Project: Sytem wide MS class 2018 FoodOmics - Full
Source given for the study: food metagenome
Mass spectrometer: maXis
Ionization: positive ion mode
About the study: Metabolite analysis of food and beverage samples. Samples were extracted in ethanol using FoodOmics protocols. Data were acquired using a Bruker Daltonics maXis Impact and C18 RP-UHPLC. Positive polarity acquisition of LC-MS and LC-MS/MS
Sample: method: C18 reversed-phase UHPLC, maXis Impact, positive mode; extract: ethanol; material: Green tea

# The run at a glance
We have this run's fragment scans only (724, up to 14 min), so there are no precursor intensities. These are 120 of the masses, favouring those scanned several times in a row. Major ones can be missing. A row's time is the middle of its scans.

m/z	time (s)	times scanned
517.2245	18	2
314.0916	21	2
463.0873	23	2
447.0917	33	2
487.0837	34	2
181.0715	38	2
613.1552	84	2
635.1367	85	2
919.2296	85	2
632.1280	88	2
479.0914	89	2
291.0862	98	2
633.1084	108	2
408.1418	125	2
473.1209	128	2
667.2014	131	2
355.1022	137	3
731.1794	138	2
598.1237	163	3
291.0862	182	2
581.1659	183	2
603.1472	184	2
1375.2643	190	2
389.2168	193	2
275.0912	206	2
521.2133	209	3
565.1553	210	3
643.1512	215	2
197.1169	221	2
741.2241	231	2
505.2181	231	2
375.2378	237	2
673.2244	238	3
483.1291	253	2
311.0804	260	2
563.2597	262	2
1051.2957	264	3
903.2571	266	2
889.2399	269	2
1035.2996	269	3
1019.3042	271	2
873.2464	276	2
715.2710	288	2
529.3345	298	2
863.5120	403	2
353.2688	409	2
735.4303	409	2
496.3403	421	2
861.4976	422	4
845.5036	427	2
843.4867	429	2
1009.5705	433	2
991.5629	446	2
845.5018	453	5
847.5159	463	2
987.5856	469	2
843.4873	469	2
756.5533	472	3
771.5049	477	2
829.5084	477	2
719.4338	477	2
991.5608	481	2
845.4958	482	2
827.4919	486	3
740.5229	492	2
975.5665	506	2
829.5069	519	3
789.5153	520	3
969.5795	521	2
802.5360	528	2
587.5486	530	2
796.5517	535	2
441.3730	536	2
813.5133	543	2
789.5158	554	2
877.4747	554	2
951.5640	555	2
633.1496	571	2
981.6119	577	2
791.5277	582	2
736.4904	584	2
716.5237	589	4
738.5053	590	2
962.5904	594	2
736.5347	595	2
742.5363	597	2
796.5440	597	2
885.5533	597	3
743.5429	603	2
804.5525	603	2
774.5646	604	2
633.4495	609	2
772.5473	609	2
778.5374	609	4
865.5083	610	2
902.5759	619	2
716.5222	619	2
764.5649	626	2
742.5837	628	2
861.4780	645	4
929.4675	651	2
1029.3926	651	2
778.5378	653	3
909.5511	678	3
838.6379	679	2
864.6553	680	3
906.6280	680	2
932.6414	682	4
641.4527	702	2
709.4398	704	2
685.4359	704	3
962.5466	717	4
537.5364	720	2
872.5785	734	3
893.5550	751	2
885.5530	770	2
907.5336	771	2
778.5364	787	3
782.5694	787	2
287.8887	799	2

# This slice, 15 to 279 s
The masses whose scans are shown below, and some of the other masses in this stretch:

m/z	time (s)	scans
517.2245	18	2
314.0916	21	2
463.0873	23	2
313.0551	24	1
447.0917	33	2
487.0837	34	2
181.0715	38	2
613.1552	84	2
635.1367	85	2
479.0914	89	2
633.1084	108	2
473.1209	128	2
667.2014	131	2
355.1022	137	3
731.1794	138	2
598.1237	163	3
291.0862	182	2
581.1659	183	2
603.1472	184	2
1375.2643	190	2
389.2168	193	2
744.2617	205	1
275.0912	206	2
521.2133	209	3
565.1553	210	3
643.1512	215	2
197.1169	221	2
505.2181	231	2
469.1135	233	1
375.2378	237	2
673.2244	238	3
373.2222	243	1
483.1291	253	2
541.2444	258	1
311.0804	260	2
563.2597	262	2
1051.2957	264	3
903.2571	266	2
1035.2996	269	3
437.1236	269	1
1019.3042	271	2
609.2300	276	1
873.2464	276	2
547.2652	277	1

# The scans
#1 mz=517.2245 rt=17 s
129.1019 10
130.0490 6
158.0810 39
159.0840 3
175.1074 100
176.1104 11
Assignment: Low-mass fragments fit 158.0810 C7H12NO3+, 130.0490 C5H8NO3+. No confident formula. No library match.

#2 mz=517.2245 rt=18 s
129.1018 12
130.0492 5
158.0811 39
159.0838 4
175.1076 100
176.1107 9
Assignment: Low-mass fragments fit 158.0811 C7H12NO3+, 130.0492 C5H8NO3+. No confident formula. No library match.

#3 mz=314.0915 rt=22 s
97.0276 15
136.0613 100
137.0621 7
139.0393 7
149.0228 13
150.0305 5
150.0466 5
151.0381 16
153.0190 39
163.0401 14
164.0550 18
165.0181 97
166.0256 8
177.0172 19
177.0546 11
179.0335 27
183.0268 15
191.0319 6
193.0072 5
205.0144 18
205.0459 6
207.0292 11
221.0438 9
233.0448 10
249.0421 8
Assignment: Tentatively 5'-Deoxy-5'-(methylsulfinyl)adenosine, C[S+]([O-])CC1OC(n2cnc3c(N)ncnc32)C(O)C1O (C11H15N5O4S, [M+H]+). Likely class: 5'-deoxyribonucleosides. This scan alone may not settle the call.
Structure candidates for C11H15N5O4S [M+H]+, most likely first: 0.67 5'-Deoxy-5'-(methylsulfinyl)adenosine, C[S+]([O-])CC1OC(n2cnc3c(N)ncnc32)C(O)C1O; 0.33 not listed
Annotated peaks: 97.0276: C5H5O2+; 136.0613: C5H6N5+; 139.0393: C7H7O3+; 149.0228: C8H5O3+; 151.0381: C8H7O3+; 165.0181: C8H5O4+; 183.0268: C6H5N3O4+•; 193.0072: C8H5N2O2S+; 205.0144: C5H7N3O4S+•; 249.0421: C10H9N4O2S+

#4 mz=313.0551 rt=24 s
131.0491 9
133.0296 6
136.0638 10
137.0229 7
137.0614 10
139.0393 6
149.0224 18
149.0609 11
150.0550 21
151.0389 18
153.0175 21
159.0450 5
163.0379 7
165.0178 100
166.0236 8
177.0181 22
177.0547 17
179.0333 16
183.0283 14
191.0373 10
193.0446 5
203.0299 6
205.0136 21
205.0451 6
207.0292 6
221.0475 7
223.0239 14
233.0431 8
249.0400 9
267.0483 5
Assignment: Ion C13H13O9+, likely [M+H]+ of C13H12O9; structure open.
Annotated peaks: 131.0491: C9H7O+; 137.0229: C7H5O3+; 139.0393: C7H7O3+; 149.0224: C8H5O3+; 151.0389: C8H7O3+; 153.0175: C7H5O4+; 163.0379: C9H7O3+; 165.0178: C8H5O4+; 177.0181: C9H5O4+; 177.0547: C10H9O3+; 179.0333: C9H7O4+; 183.0283: C8H7O5+; 207.0292: C10H7O5+; 223.0239: C10H7O6+ (loss of C3H6O3); 233.0431: C12H9O5+ (loss of CH4O4); 249.0400: C12H9O6+ (loss of CH2O2 + H2O); 267.0483: C12H11O7+ (loss of CH2O2)

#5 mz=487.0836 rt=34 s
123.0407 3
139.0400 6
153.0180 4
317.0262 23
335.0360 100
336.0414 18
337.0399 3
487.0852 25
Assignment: Ion formula probably C21H20NaO12+.
Annotated peaks: 317.0262: C13H10NaO8+; 335.0360: C13H12NaO9+; 487.0852: precursor

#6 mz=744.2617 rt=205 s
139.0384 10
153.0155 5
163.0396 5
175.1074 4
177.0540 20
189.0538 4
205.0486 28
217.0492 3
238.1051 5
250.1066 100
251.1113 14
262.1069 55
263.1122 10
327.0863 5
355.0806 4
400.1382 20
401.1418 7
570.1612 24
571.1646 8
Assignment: Tentative formulas, best first: C38H43NNaO13+, score 0.11. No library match.

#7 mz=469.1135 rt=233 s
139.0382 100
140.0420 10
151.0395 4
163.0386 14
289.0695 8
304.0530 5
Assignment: Tentatively Epigallocatechin 3-O-caffeate, O=C(C=Cc1ccc(O)c(O)c1)OC1Cc2c(O)cc(O)cc2OC1c1cc(O)c(O)c(O)c1 (C24H20O10, [M+H]+). Likely class: Flavonoids.
Structure candidates for C24H20O10 [M+H]+, most likely first: 0.52 Epigallocatechin 3-O-caffeate, O=C(C=Cc1ccc(O)c(O)c1)OC1Cc2c(O)cc(O)cc2OC1c1cc(O)c(O)c(O)c1; 0.48 not listed
Annotated peaks: 139.0382: C7H7O3+; 151.0395: C8H7O3+; 163.0386: C9H7O3+; 289.0695: C15H13O6+

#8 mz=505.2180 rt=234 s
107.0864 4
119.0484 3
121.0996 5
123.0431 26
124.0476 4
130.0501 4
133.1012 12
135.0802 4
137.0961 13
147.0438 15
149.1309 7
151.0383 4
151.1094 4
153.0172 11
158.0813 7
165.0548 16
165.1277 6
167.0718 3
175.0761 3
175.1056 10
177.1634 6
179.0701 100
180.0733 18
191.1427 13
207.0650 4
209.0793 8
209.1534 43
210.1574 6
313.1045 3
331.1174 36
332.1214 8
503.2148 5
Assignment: Low-mass fragments fit 165.1277 C11H17O+, 158.0813 C7H12NO3+, 137.0961 C9H13O+, 133.1012 C10H13+. Tentative formulas, best first: C25H33N2O9+, score 0.18. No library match.

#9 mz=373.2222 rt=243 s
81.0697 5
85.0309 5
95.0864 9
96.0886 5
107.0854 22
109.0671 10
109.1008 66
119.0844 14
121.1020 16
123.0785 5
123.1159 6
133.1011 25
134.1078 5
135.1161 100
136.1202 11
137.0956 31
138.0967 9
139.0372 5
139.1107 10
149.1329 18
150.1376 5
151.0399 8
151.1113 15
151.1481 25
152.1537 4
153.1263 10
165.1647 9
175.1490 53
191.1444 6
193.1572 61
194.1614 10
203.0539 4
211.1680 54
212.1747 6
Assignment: Ion C19H33O7+, likely [M+H]+ of C19H32O7; structure open. Likely class: Fatty Acyls.
Structure candidates for C19H32O7 [M+H]+, most likely first: 0.12 CC1=CC(=O)CC(C)(C)C1CCC(C)OC1OC(CO)C(O)C(O)C1O; 0.88 not listed
Annotated peaks: 81.0697: C6H9+; 107.0854: C8H11+; 109.1008: C8H13+; 119.0844: C9H11+; 123.1159: C9H15+; 133.1011: C10H13+; 135.1161: C10H15+; 137.0956: C9H13O+; 139.1107: C9H15O+; 149.1329: C11H17+; 151.1113: C10H15O+; 151.1481: C11H19+; 153.1263: C10H17O+; 193.1572: C13H21O+; 203.0539: C8H11O6+; 211.1680: C13H23O2+

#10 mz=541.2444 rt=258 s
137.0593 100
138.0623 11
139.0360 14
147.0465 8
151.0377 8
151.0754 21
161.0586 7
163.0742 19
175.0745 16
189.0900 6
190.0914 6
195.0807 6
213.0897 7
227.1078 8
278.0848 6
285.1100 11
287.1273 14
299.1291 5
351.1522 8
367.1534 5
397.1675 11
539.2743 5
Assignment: Ion C30H37O9+, likely [M+H]+ of C30H36O9; structure open.
Annotated peaks: 137.0593: C8H9O2+; 151.0377: C8H7O3+; 151.0754: C9H11O2+; 161.0586: C10H9O2+; 163.0742: C10H11O2+; 175.0745: C11H11O2+; 189.0900: C12H13O2+; 195.0807: C14H11O+; 213.0897: C14H13O2+; 285.1100: C17H17O4+; 287.1273: C17H19O4+; 367.1534: C22H23O5+

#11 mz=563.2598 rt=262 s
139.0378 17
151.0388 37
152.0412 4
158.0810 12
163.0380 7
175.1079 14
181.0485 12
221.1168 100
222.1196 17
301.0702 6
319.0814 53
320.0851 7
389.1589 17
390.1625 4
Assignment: Low-mass fragments fit 158.0810 C7H12NO3+. Tentative formulas, best first: C28H39N2O10+, score 0.09. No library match.

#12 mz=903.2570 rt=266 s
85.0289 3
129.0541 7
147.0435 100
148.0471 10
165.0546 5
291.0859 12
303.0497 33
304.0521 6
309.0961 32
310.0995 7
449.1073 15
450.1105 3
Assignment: The ion is C42H47O22+. Likely class: Flavonoids.
Annotated peaks: 129.0541: C6H9O3+; 147.0435: C9H7O2+; 165.0546: C9H9O3+; 291.0859: C15H15O6+; 303.0497: C15H11O7+; 309.0961: C15H17O7+; 449.1073: C21H21O11+

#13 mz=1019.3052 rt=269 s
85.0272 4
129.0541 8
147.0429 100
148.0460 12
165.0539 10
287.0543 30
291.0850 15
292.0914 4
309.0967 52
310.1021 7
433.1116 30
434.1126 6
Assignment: The ion is C47H55O25+. Likely class: Flavonoids.
Annotated peaks: 129.0541: C6H9O3+; 147.0429: C9H7O2+; 165.0539: C9H9O3+; 287.0543: C15H11O6+; 291.0850: C15H15O6+; 309.0967: C15H17O7+; 433.1116: C21H21O10+

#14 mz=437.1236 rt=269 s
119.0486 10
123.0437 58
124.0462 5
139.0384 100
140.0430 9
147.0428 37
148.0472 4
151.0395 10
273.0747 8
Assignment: Ion C24H21O8+, likely [M+H]+ of C24H20O8; structure open. Likely class: Flavonoids.
Structure candidates for C24H20O8 [M+H]+, most likely first: 0.20 O=C(C=Cc1ccc(O)cc1)OC1Cc2c(O)cc(O)cc2OC1c1ccc(O)c(O)c1 (in silico); 0.80 not listed
Annotated peaks: 119.0486: C8H7O+; 123.0437: C7H7O2+; 139.0384: C7H7O3+; 147.0428: C9H7O2+; 151.0395: C8H7O3+; 273.0747: C15H13O5+

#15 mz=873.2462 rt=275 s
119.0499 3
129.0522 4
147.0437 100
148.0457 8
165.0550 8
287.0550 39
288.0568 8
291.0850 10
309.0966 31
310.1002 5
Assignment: Neutral formula C41H44O21 ([M+H]+); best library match camellikaempferoside A, SMILES OC1C(OCC2OC(Oc3c(-c4ccc(O)cc4)oc4cc(O)cc(O)c4c3=O)C(OC(=O)C=Cc3ccc(O)cc3)C(OC3OCC(O)C(O)C3O)C2O)OC(C)C(O)C1O. Isomers are not excluded. Compound class: Flavonoids.
Annotated peaks: 147.0437: C9H7O2+; 165.0550: C9H9O3+; 287.0550: C15H11O6+; 291.0850: C15H15O6+; 309.0966: C15H17O7+

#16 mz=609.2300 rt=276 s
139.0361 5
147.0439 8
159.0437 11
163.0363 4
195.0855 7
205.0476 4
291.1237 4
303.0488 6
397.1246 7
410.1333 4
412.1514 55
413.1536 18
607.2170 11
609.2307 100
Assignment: Ion C31H38NaO11+, likely [M+Na]+ of C31H38O11; structure open.
Structure candidates for C31H38O11 [M+Na]+, most likely first: 0.11 COc1cc(C(O)C(CO)Oc2c(OC)cc(C3Oc4c(OC)cc(CCCO)cc4C3CO)cc2OC)ccc1O; 0.06 COc1cc(CC2COC(c3cc(OC)c(OC(CO)C(O)c4ccc(O)c(OC)c4)c(OC)c3)C2CO)ccc1O; 0.03 COc1ccc(C(O)C(CO)Oc2c(OC)cc(C3Oc4c(OC)cc(CCCO)cc4C3CO)cc2OC)cc1O; 0.80 not listed
Annotated peaks: 139.0361: C5H8NaO3+; 147.0439: C9H7O2+; 159.0437: C10H7O2+; 163.0363: C7H8NaO3+; 195.0855: C7H15O6+; 205.0476: C9H10NaO4+; 291.1237: C16H19O5+; 303.0488: C15H11O7+; 397.1246: C20H22NaO7+; 412.1514: C23H24O7+•; 609.2307: precursor

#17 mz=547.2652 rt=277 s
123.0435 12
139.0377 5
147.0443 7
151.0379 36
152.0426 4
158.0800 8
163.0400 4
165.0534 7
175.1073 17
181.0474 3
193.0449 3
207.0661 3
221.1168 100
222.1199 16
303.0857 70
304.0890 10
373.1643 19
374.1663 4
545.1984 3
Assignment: Tentative formulas, best first: C28H39N2O9+, score 0.11. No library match.

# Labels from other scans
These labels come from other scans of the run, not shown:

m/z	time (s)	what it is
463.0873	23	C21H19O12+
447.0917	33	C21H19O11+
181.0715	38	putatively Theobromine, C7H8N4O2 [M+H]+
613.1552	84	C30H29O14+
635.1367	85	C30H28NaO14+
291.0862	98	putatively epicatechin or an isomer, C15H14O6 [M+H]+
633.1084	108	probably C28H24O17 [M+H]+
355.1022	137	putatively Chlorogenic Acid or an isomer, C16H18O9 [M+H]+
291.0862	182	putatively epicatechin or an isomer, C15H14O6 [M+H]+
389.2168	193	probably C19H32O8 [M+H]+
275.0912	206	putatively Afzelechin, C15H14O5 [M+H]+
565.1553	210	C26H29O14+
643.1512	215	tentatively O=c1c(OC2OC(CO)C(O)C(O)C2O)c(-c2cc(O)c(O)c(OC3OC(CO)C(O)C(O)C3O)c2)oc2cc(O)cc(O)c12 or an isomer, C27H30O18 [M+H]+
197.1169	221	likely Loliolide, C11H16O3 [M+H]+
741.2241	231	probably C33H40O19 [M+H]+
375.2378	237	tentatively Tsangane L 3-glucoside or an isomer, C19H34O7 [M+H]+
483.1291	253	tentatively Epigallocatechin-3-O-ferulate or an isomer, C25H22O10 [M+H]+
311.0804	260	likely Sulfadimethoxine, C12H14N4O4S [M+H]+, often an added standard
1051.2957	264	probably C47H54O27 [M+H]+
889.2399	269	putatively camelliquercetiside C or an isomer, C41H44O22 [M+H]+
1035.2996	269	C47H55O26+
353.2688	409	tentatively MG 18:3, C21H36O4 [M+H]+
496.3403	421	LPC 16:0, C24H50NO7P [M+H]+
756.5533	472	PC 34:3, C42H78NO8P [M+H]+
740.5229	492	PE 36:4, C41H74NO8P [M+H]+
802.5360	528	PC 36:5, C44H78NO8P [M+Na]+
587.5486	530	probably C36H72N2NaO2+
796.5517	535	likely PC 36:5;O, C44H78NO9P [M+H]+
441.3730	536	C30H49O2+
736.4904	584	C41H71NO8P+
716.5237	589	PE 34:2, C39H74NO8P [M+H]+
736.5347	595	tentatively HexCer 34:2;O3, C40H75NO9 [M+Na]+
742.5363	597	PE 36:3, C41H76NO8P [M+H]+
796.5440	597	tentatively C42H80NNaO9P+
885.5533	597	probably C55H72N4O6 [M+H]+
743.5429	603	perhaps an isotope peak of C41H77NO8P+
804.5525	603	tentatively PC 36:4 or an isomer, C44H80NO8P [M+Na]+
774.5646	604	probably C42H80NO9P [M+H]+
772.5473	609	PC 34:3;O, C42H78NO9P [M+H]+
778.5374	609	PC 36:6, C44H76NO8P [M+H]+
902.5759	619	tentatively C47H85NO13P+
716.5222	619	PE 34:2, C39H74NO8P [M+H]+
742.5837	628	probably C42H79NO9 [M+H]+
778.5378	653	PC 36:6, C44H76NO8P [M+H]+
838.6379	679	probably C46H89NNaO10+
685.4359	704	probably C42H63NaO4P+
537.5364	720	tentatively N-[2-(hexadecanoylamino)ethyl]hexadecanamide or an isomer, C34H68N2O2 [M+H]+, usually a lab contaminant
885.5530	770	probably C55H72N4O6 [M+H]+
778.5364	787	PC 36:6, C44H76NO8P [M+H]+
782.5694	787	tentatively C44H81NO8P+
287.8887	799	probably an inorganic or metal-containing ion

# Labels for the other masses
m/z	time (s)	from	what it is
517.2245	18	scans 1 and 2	unlabelled
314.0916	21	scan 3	tentatively 5'-Deoxy-5'-(methylsulfinyl)adenosine, C11H15N5O4S [M+H]+
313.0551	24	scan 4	probably C13H12O9 [M+H]+
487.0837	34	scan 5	tentatively C21H20NaO12+
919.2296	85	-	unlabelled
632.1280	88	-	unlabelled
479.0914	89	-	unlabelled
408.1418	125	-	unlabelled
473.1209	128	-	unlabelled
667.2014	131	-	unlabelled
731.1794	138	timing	probably [2M+Na]+ of the molecule that gives 355.1022 (putatively Chlorogenic Acid or an isomer)
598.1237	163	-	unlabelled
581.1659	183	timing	probably [2M+H]+ of the molecule that gives 291.0862 (putatively epicatechin or an isomer)
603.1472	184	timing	probably [2M+Na]+ of the molecule that gives 291.0862 (putatively epicatechin or an isomer)
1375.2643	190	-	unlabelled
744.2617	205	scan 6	unlabelled
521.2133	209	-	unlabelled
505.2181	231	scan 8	unlabelled
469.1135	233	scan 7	tentatively Epigallocatechin 3-O-caffeate, C24H20O10 [M+H]+
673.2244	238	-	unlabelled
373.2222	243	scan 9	probably C19H32O7 [M+H]+
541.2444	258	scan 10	probably C30H36O9 [M+H]+
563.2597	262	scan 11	unlabelled
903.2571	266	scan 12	C42H47O22+
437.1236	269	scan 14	probably C24H20O8 [M+H]+
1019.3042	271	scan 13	C47H55O25+
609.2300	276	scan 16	probably C31H38O11 [M+Na]+
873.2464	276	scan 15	putatively camellikaempferoside A or an isomer, C41H44O21 [M+H]+
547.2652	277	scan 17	unlabelled
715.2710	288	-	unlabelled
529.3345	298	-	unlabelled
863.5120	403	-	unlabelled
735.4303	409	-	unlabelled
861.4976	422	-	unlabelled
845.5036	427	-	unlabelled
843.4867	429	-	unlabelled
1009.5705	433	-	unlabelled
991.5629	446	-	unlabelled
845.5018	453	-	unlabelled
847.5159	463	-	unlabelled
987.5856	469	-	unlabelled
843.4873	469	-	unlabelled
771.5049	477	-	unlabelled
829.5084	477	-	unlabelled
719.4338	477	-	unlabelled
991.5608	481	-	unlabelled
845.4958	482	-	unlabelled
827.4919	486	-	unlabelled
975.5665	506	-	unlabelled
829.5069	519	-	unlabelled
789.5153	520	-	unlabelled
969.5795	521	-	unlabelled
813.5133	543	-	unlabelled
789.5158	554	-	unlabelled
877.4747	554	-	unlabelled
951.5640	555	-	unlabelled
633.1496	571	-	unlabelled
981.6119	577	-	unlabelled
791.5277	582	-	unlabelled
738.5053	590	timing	probably [M+Na]+ of the molecule that gives 716.5237 (PE 34:2)
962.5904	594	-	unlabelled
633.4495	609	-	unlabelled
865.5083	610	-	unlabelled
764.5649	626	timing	probably [M+Na]+ of the molecule that gives 742.5837 (C42H79NO9)
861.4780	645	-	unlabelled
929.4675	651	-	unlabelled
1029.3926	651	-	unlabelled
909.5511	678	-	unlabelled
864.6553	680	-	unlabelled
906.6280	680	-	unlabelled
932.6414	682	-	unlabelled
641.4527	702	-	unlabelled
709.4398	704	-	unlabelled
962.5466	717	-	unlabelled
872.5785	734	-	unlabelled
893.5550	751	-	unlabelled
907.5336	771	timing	probably [M+Na]+ of the molecule that gives 885.5530 (C55H72N4O6)

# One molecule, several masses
- At 137 s, 2 masses probably come from one molecule, putatively Chlorogenic Acid or an isomer (C16H18O9): 355.1022 [M+H]+ and 731.1794 [2M+Na]+.
- At 182 s, 3 masses probably come from one molecule, putatively epicatechin or an isomer (C15H14O6): 291.0862 [M+H]+, 581.1659 [2M+H]+ and 603.1472 [2M+Na]+.
- At 589 s, 2 masses probably come from one molecule, PE 34:2 (C39H74NO8P): 716.5237 [M+H]+ and 738.5053 [M+Na]+.
- At 628 s, 2 masses probably come from one molecule, C42H79NO9: 742.5837 [M+H]+ and 764.5649 [M+Na]+.
- At 770 s, 2 masses probably come from one molecule, C55H72N4O6: 885.5530 [M+H]+ and 907.5336 [M+Na]+.